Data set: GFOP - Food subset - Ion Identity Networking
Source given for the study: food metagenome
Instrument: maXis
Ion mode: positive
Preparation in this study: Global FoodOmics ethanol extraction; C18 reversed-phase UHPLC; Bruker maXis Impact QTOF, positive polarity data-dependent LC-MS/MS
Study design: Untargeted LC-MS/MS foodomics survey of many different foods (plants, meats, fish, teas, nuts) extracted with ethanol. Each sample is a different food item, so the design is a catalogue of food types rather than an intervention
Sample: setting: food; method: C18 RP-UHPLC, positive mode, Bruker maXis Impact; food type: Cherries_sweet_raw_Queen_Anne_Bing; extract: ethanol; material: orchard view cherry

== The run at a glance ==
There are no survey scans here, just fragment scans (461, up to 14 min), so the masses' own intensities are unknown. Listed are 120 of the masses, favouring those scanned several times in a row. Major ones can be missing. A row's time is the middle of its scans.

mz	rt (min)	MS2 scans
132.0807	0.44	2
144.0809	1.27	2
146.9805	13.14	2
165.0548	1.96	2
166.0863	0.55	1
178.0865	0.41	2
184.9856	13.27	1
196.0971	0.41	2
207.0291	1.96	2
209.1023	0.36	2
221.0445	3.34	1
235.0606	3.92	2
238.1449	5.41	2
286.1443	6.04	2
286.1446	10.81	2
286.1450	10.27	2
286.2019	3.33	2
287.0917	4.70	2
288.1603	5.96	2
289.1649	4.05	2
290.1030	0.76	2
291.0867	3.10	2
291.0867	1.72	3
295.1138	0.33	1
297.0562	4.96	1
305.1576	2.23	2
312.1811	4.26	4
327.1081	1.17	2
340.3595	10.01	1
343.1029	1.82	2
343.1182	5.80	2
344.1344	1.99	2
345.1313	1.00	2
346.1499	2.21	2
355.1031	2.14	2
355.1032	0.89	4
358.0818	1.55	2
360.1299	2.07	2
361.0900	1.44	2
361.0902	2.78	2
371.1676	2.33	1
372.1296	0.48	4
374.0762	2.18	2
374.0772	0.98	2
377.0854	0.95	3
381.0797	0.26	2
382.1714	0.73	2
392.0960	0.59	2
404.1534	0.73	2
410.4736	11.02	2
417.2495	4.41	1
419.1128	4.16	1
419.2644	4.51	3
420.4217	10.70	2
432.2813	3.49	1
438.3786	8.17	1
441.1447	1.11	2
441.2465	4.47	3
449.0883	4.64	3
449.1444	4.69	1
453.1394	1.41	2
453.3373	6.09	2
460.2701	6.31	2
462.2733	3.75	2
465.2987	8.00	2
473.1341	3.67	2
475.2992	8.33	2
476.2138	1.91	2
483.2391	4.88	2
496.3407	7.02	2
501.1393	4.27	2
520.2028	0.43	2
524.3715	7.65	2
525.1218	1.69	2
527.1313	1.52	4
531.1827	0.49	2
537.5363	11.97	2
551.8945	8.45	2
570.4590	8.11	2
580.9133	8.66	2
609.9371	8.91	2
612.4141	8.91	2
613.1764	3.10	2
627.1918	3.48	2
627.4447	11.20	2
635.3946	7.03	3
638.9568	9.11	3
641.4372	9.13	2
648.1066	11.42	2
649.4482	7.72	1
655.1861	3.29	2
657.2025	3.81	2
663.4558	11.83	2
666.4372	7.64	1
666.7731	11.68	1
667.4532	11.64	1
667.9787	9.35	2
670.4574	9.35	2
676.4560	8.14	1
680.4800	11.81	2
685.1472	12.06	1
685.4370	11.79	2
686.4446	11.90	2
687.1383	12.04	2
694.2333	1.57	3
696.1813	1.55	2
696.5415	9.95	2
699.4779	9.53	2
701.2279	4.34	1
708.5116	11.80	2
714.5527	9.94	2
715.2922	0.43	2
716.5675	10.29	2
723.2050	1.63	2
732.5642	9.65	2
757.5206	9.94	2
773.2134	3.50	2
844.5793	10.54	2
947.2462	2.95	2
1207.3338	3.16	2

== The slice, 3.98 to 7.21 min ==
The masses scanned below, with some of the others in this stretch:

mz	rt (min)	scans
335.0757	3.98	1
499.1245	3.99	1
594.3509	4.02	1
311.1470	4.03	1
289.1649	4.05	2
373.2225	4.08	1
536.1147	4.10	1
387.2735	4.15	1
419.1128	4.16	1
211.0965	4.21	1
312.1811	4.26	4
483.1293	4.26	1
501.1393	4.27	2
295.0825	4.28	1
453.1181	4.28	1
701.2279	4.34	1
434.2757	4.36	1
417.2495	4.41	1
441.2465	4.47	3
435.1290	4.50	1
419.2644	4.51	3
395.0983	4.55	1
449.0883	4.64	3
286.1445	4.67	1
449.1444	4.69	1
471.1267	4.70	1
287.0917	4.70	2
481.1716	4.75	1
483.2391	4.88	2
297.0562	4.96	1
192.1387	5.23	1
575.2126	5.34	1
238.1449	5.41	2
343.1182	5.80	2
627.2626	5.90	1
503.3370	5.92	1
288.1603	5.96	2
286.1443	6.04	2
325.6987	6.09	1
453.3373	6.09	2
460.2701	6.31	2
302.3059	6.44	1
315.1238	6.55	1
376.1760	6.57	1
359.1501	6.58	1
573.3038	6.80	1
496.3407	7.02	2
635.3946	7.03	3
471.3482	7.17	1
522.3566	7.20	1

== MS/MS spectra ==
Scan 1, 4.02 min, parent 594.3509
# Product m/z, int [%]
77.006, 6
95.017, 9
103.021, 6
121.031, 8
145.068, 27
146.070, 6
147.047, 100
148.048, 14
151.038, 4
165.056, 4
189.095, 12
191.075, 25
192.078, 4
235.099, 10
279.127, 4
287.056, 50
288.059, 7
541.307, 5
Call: Best ion formula, uncertain: C28H52NO12+. Another ion of the same compound would help confirm this. Much of the strong signal is not assigned to this ion.

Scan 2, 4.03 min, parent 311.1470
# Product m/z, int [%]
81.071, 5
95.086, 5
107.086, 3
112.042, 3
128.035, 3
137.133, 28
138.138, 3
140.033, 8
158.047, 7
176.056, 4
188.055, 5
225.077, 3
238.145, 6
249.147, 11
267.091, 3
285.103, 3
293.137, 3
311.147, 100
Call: Composition C14H24NaO6+; not identified further. Another ion of the same compound would help confirm this.

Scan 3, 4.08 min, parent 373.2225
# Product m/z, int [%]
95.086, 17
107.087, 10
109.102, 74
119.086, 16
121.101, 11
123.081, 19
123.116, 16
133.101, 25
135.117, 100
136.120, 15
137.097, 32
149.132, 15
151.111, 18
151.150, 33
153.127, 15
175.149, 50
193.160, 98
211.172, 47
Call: Likely formula C19H32O7 ([M+H]+, ion C19H33O7+). Likely class: Fatty Acyls.
Assigned peaks: m/z 95.086 C7H11+ | m/z 109.102 C8H13+ | m/z 119.086 C9H11+ | m/z 121.101 C9H13+ | m/z 123.081 C8H11O+ | m/z 123.116 C9H15+ | m/z 133.101 C10H13+ | m/z 135.117 C10H15+ | m/z 137.097 C9H13O+ | m/z 149.132 C11H17+ | m/z 153.127 C10H17O+
Candidates for C19H32O7 [M+H]+, with the chance of each: CC1=CC(=O)CC(C)(C)C1CCC(C)OC1OC(CO)C(O)C(O)C1O, p=0.12 | other, p=0.88

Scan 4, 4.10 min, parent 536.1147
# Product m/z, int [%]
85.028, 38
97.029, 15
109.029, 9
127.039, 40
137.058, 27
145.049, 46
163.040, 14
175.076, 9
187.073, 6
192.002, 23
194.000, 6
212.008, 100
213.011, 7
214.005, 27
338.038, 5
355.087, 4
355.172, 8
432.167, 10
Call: Losses from the precursor: C12H20O10 to 212.008. Fragments with one fitting formula: 127.039 C6H7O3+, 109.029 C6H5O2+, 97.029 C5H5O2+, 85.028 C4H5O2+. Formula: undetermined. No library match.

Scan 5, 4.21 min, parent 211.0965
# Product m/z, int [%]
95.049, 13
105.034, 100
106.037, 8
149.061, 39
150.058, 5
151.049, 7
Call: Best ion formula, uncertain: C11H15O4+. Another ion of the same compound would help confirm this.
Assigned peaks: m/z 95.049 C6H7O+ | m/z 105.034 C7H5O+

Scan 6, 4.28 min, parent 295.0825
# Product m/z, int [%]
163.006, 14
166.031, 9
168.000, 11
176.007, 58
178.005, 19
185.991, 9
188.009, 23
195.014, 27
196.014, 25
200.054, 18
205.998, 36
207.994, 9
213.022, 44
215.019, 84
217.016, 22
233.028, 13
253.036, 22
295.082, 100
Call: Tentatively Triflumizole F, CCCOCC(N)=Nc1ccc(Cl)cc1C(F)(F)F (C12H14ClF3N2O, [M+H]+).
Assigned peaks: m/z 176.007 C7H5ClF2N+ | m/z 188.009 C5H6ClF3NO+ | m/z 195.014 C6H6ClF2N2O+ | m/z 196.014 C7H6ClF3N+ (C5H9NO lost) | m/z 205.998 C8H4ClF3N+ (C4H11NO lost) | m/z 233.028 C9H8ClF2N2O+ (C3H7F lost) | m/z 253.036 C9H9ClF3N2O+ (C3H6 lost) | m/z 295.082 precursor
Candidates for C12H14ClF3N2O [M+H]+, with the chance of each: Triflumizole F, CCCOCC(N)=Nc1ccc(Cl)cc1C(F)(F)F, p=0.68 | CC(C)NCC(=O)Nc1ccc(Cl)cc1C(F)(F)F, p=0.05 | other, p=0.27

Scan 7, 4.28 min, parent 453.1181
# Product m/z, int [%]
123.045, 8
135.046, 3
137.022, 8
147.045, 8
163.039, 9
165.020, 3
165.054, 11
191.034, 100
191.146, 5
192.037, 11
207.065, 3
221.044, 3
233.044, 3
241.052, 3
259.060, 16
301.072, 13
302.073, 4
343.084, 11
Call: Tentatively Cinchonain-Ib, O=C1CC(c2ccc(O)c(O)c2)c2c(cc(O)c3c2OC(c2ccc(O)c(O)c2)C(O)C3)O1 (C24H20O9, [M+H]+).
Assigned peaks: m/z 137.022 C7H5O3+ | m/z 147.045 C9H7O2+ | m/z 163.039 C9H7O3+ | m/z 165.054 C9H9O3+ | m/z 191.034 C10H7O4+ | m/z 259.060 C14H11O5+
Candidates for C24H20O9 [M+H]+, with the chance of each: Cinchonain-Ib, O=C1CC(c2ccc(O)c(O)c2)c2c(cc(O)c3c2OC(c2ccc(O)c(O)c2)C(O)C3)O1, p=0.65 | cinchonain Id, O=C1CC(c2ccc(O)c(O)c2)c2c(O)cc3c(c2O1)CC(O)C(c1ccc(O)c(O)c1)O3, p=0.05 | O=C1CC(c2ccc(O)c(O)c2)c2c(cc3c(c2O)CC(O)C(c2ccc(O)c(O)c2)O3)O1, p=0.04 | other, p=0.26

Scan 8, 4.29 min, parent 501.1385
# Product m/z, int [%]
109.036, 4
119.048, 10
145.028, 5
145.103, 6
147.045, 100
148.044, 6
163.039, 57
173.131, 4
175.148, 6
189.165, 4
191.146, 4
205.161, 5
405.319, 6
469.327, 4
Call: Best ion formula, uncertain: C25H25O11+. A better scan would help confirm this.
Assigned peaks: m/z 119.048 C8H7O+ | m/z 145.028 C9H5O2+ | m/z 147.045 C9H7O2+ | m/z 163.039 C9H7O3+ | m/z 175.148 C13H19+

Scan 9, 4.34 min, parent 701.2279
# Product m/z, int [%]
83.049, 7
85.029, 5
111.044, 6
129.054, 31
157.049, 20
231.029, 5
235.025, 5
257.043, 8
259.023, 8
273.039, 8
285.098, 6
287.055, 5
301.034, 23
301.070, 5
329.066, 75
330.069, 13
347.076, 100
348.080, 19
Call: Fragments with one fitting formula: 111.044 C6H7O2+, 85.029 C4H5O2+, 83.049 C5H7O+. Formula: undetermined. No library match.

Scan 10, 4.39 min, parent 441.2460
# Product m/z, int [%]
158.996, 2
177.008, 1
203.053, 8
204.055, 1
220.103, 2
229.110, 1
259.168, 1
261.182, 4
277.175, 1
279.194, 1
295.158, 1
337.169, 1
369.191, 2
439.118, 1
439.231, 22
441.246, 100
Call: Likely formula C21H38O8 ([M+Na]+, ion C21H38NaO8+).

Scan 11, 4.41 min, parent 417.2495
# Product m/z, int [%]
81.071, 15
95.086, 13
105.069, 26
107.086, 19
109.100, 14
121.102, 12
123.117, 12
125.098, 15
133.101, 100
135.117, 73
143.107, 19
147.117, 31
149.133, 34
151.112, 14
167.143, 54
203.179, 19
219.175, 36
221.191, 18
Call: Likely formula C21H36O8 ([M+H]+, ion C21H37O8+).
Assigned peaks: m/z 81.071 C6H9+ | m/z 95.086 C7H11+ | m/z 105.069 C8H9+ | m/z 107.086 C8H11+ | m/z 121.102 C9H13+ | m/z 123.117 C9H15+ | m/z 133.101 C10H13+ | m/z 135.117 C10H15+ | m/z 143.107 C8H15O2+ | m/z 147.117 C11H15+ | m/z 149.133 C11H17+ | m/z 151.112 C10H15O+ | m/z 167.143 C11H19O+ | m/z 203.179 C15H23+ | m/z 219.175 C15H23O+ | m/z 221.191 C15H25O+

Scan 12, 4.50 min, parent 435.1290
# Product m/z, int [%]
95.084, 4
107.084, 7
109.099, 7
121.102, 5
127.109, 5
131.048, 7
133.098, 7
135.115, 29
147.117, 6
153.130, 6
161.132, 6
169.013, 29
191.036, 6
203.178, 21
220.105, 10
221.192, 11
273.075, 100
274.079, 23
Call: Tentatively naringenin-7-O-glucoside, O=C1CC(c2ccc(O)cc2)Oc2cc(OC3OC(CO)C(O)C(O)C3O)cc(O)c21 or a related isomer (C21H22O10, [M+H]+).
Assigned peaks: m/z 121.102 C9H13+ | m/z 131.048 C9H7O+ | m/z 147.117 C11H15+ | m/z 161.132 C12H17+ | m/z 169.013 C7H5O5+ | m/z 273.075 C15H13O5+

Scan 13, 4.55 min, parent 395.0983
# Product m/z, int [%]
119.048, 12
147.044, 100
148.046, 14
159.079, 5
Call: Best ion formula, uncertain: C18H19O10+.
Assigned peaks: m/z 147.044 C9H7O2+

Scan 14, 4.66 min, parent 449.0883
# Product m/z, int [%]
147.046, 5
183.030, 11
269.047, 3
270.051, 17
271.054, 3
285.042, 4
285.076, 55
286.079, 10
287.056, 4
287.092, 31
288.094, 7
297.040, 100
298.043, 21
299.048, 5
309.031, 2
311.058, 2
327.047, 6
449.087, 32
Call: Tentatively Mururin A, O=c1cc2oc3cc4c(c5oc(O)cc(c2cc1O)c35)CC(O)C(c1ccc(O)c(O)c1)O4 (C24H16O9, [M+H]+).
Assigned peaks: m/z 183.030 C8H7O5+ | m/z 270.051 C15H10O5+• | m/z 285.076 C16H13O5+ | m/z 297.040 C16H9O6+ | m/z 449.087 precursor
Candidates for C24H16O9 [M+H]+, with the chance of each: Mururin A, O=c1cc2oc3cc4c(c5oc(O)cc(c2cc1O)c35)CC(O)C(c1ccc(O)c(O)c1)O4, p=0.57 | other, p=0.43

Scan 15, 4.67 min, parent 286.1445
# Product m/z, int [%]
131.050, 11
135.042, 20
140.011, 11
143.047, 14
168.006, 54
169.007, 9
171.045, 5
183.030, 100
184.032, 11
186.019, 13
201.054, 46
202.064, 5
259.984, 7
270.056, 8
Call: Composition C17H20NO3+; not identified further.

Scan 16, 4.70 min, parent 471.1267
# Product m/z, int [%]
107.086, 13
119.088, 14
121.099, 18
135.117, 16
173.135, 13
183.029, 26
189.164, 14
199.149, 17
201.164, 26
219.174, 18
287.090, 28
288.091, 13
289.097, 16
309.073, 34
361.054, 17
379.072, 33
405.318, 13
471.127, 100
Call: Likely formula C22H24O10 ([M+Na]+, ion C22H24NaO10+).
Assigned peaks: m/z 107.086 C8H11+ | m/z 135.117 C10H15+ | m/z 183.029 C8H7O5+ | m/z 189.164 C14H21+ | m/z 199.149 C15H19+ | m/z 201.164 C15H21+ | m/z 309.073 C16H14NaO5+ | m/z 361.054 C15H14NaO9+ | m/z 471.127 precursor

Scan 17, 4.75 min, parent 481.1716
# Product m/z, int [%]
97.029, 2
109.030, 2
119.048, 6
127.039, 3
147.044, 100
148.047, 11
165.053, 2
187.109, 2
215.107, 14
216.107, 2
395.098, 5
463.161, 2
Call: Tentative formulas, best first: C25H26FN4O3S+ 0.22. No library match.

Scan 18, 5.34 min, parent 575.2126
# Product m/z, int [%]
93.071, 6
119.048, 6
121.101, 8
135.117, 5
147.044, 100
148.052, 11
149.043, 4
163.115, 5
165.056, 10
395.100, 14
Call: Fragments with one fitting formula: 135.117 C10H15+, 121.101 C9H13+. Formula: undetermined. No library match.

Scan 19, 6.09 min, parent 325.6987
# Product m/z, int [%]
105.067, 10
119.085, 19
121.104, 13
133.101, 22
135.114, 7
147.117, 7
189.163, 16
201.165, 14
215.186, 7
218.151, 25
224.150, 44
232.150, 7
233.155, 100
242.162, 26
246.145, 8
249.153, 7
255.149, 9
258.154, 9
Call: Formula: undetermined. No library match.

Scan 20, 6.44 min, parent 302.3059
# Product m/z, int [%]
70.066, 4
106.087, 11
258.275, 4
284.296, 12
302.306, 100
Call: Likely formula C18H39NO2 ([M+H]+, ion C18H40NO2+).

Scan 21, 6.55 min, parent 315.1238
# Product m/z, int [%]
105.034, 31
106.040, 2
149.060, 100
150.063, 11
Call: Likely Diethylene glycol dibenzoate, O=C(OCCOCCOC(=O)c1ccccc1)c1ccccc1 or a close isomer (C18H18O5, [M+H]+).
Assigned peaks: m/z 105.034 C7H5O+ | m/z 149.060 C9H9O2+
Candidates for C18H18O5 [M+H]+, with the chance of each: Diethylene glycol dibenzoate, O=C(OCCOCCOC(=O)c1ccccc1)c1ccccc1, p=0.42 | other, p=0.58

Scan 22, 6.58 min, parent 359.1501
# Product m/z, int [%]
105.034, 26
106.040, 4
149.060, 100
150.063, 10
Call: [M+H]+ of C20H22O6, probably Triethylene glycol dibenzoate, O=C(OCCOCCOCCOC(=O)c1ccccc1)c1ccccc1.
Assigned peaks: m/z 105.034 C7H5O+ benzoyl | m/z 149.060 C9H9O2+ (*CCOC(=O)c1ccccc1)
Candidates for C20H22O6 [M+H]+, with the chance of each: Triethylene glycol dibenzoate, O=C(OCCOCCOCCOC(=O)c1ccccc1)c1ccccc1, p=0.89 | other, p=0.11

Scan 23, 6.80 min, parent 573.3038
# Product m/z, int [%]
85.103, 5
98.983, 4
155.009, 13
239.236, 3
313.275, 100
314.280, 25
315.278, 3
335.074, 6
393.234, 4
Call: Best ion formula, uncertain: C25H50O12P+. Another ion of the same compound would help confirm this.
Assigned peaks: m/z 313.275 C19H37O3+ | m/z 335.074 C9H20O11P+

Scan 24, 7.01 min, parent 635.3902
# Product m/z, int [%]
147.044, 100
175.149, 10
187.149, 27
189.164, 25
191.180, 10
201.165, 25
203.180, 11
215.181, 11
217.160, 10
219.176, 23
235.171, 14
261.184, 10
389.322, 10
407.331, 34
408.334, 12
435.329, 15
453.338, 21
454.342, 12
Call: Formula: undetermined. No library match.

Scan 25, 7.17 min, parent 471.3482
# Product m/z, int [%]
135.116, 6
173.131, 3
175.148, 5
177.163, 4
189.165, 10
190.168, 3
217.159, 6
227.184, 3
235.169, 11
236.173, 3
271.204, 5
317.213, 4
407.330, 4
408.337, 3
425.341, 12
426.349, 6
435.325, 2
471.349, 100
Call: Tentatively enoxolone, CC1(C(=O)O)CCC2(C)CCC3(C)C(=CC(=O)C4C5(C)CCC(O)C(C)(C)C5CCC43C)C2C1 (C30H46O4, [M+H]+).
Assigned peaks: m/z 175.148 C13H19+ | m/z 177.163 C13H21+ | m/z 189.165 C14H21+ | m/z 217.159 C15H21O+ | m/z 235.169 C15H23O2+ | m/z 407.330 C29H43O+ (CH2O2 + H2O lost) | m/z 408.337 C29H44O+• | m/z 425.341 C29H45O2+ (CH2O2 lost) | m/z 426.349 C29H46O2+• | m/z 435.325 C30H43O2+ (2 H2O lost) | m/z 471.349 precursor
Candidates for C30H46O4 [M+H]+, with the chance of each: enoxolone, CC1(C(=O)O)CCC2(C)CCC3(C)C(=CC(=O)C4C5(C)CCC(O)C(C)(C)C5CCC43C)C2C1, p=0.59 | Obtusilin, CC1CCC2(C(=O)O)CCC3(C)C(=CC(=O)C4C5(C)CCC(O)C(C)(C)C5CCC43C)C2C1C, p=0.07 | CC1(C)CCC2(C(=O)O)CCC3(C)C(=CC(=O)C4C5(C)CCC(O)C(C)(C)C5CCC43C)C2C1, p=0.05 | other, p=0.29

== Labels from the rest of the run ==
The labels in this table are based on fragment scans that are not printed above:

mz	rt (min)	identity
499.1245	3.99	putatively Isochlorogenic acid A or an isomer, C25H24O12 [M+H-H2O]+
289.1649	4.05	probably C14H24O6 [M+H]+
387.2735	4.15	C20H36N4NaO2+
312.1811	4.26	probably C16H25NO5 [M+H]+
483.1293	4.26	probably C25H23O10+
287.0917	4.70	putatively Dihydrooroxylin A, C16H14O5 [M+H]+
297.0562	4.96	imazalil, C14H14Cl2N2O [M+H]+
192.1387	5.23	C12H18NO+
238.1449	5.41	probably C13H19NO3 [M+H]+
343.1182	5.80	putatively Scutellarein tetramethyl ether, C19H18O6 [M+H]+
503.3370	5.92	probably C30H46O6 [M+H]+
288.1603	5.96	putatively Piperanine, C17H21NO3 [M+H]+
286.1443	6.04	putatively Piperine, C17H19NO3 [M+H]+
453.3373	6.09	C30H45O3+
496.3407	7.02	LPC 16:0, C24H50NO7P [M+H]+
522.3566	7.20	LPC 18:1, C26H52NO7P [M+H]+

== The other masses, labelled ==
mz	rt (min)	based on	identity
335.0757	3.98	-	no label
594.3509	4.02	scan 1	tentatively C28H52NO12+ (the spectrum may be mixed), in a PEG-type series, so probably a contaminant
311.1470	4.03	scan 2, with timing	probably [M+Na]+ of the molecule that gives 289.1649 (C14H24O6)
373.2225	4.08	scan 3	probably C19H32O7 [M+H]+
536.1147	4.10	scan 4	no label
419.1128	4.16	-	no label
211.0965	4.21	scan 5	tentatively C11H15O4+
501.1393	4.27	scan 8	tentatively C25H25O11+
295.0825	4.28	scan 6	tentatively Triflumizole F, C12H14ClF3N2O [M+H]+
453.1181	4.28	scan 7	tentatively Cinchonain-Ib, C24H20O9 [M+H]+
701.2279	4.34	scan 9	no label
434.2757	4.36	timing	probably [M+NH4]+ of the molecule that gives 417.2495 (C21H36O8)
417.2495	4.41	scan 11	probably C21H36O8 [M+H]+
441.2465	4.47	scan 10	probably C21H38O8 [M+Na]+
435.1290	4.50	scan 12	tentatively naringenin-7-O-glucoside or an isomer, C21H22O10 [M+H]+
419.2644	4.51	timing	probably [M+H]+ of the molecule that gives 441.2465 (C21H38O8)
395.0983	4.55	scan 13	tentatively C18H19O10+
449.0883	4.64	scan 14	tentatively Mururin A, C24H16O9 [M+H]+
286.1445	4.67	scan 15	probably C17H20NO3+
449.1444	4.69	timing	probably [M+H]+ of the molecule that gives 471.1267 (C22H24O10)
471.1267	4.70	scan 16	probably C22H24O10 [M+Na]+
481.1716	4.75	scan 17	no label
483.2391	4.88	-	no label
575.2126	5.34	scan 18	no label
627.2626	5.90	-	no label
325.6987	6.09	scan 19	no label
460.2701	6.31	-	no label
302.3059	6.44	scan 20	probably C18H39NO2 [M+H]+
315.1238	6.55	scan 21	likely Diethylene glycol dibenzoate or an isomer, C18H18O5 [M+H]+, usually a lab contaminant
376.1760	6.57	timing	probably [M+NH4]+ of the molecule that gives 359.1501 (likely Triethylene glycol dibenzoate), usually a lab contaminant
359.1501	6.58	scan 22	likely Triethylene glycol dibenzoate, C20H22O6 [M+H]+, usually a lab contaminant
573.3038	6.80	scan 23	tentatively C25H50O12P+
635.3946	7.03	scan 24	no label
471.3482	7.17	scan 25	tentatively enoxolone, C30H46O4 [M+H]+

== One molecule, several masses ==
- At 4.05 min, 2 masses probably come from one molecule, C14H24O6: 289.1649 [M+H]+ and 311.1470 [M+Na]+.
- At 4.41 min, 2 masses probably come from one molecule, C21H36O8: 417.2495 [M+H]+ and 434.2757 [M+NH4]+.
- At 4.47 min, 2 masses probably come from one molecule, C21H38O8: 441.2465 [M+Na]+ and 419.2644 [M+H]+.
- At 4.70 min, 2 masses probably come from one molecule, C22H24O10: 471.1267 [M+Na]+ and 449.1444 [M+H]+.
- At 6.58 min, 2 masses probably come from one molecule, likely Triethylene glycol dibenzoate (C20H22O6), usually a lab contaminant: 359.1501 [M+H]+ and 376.1760 [M+NH4]+.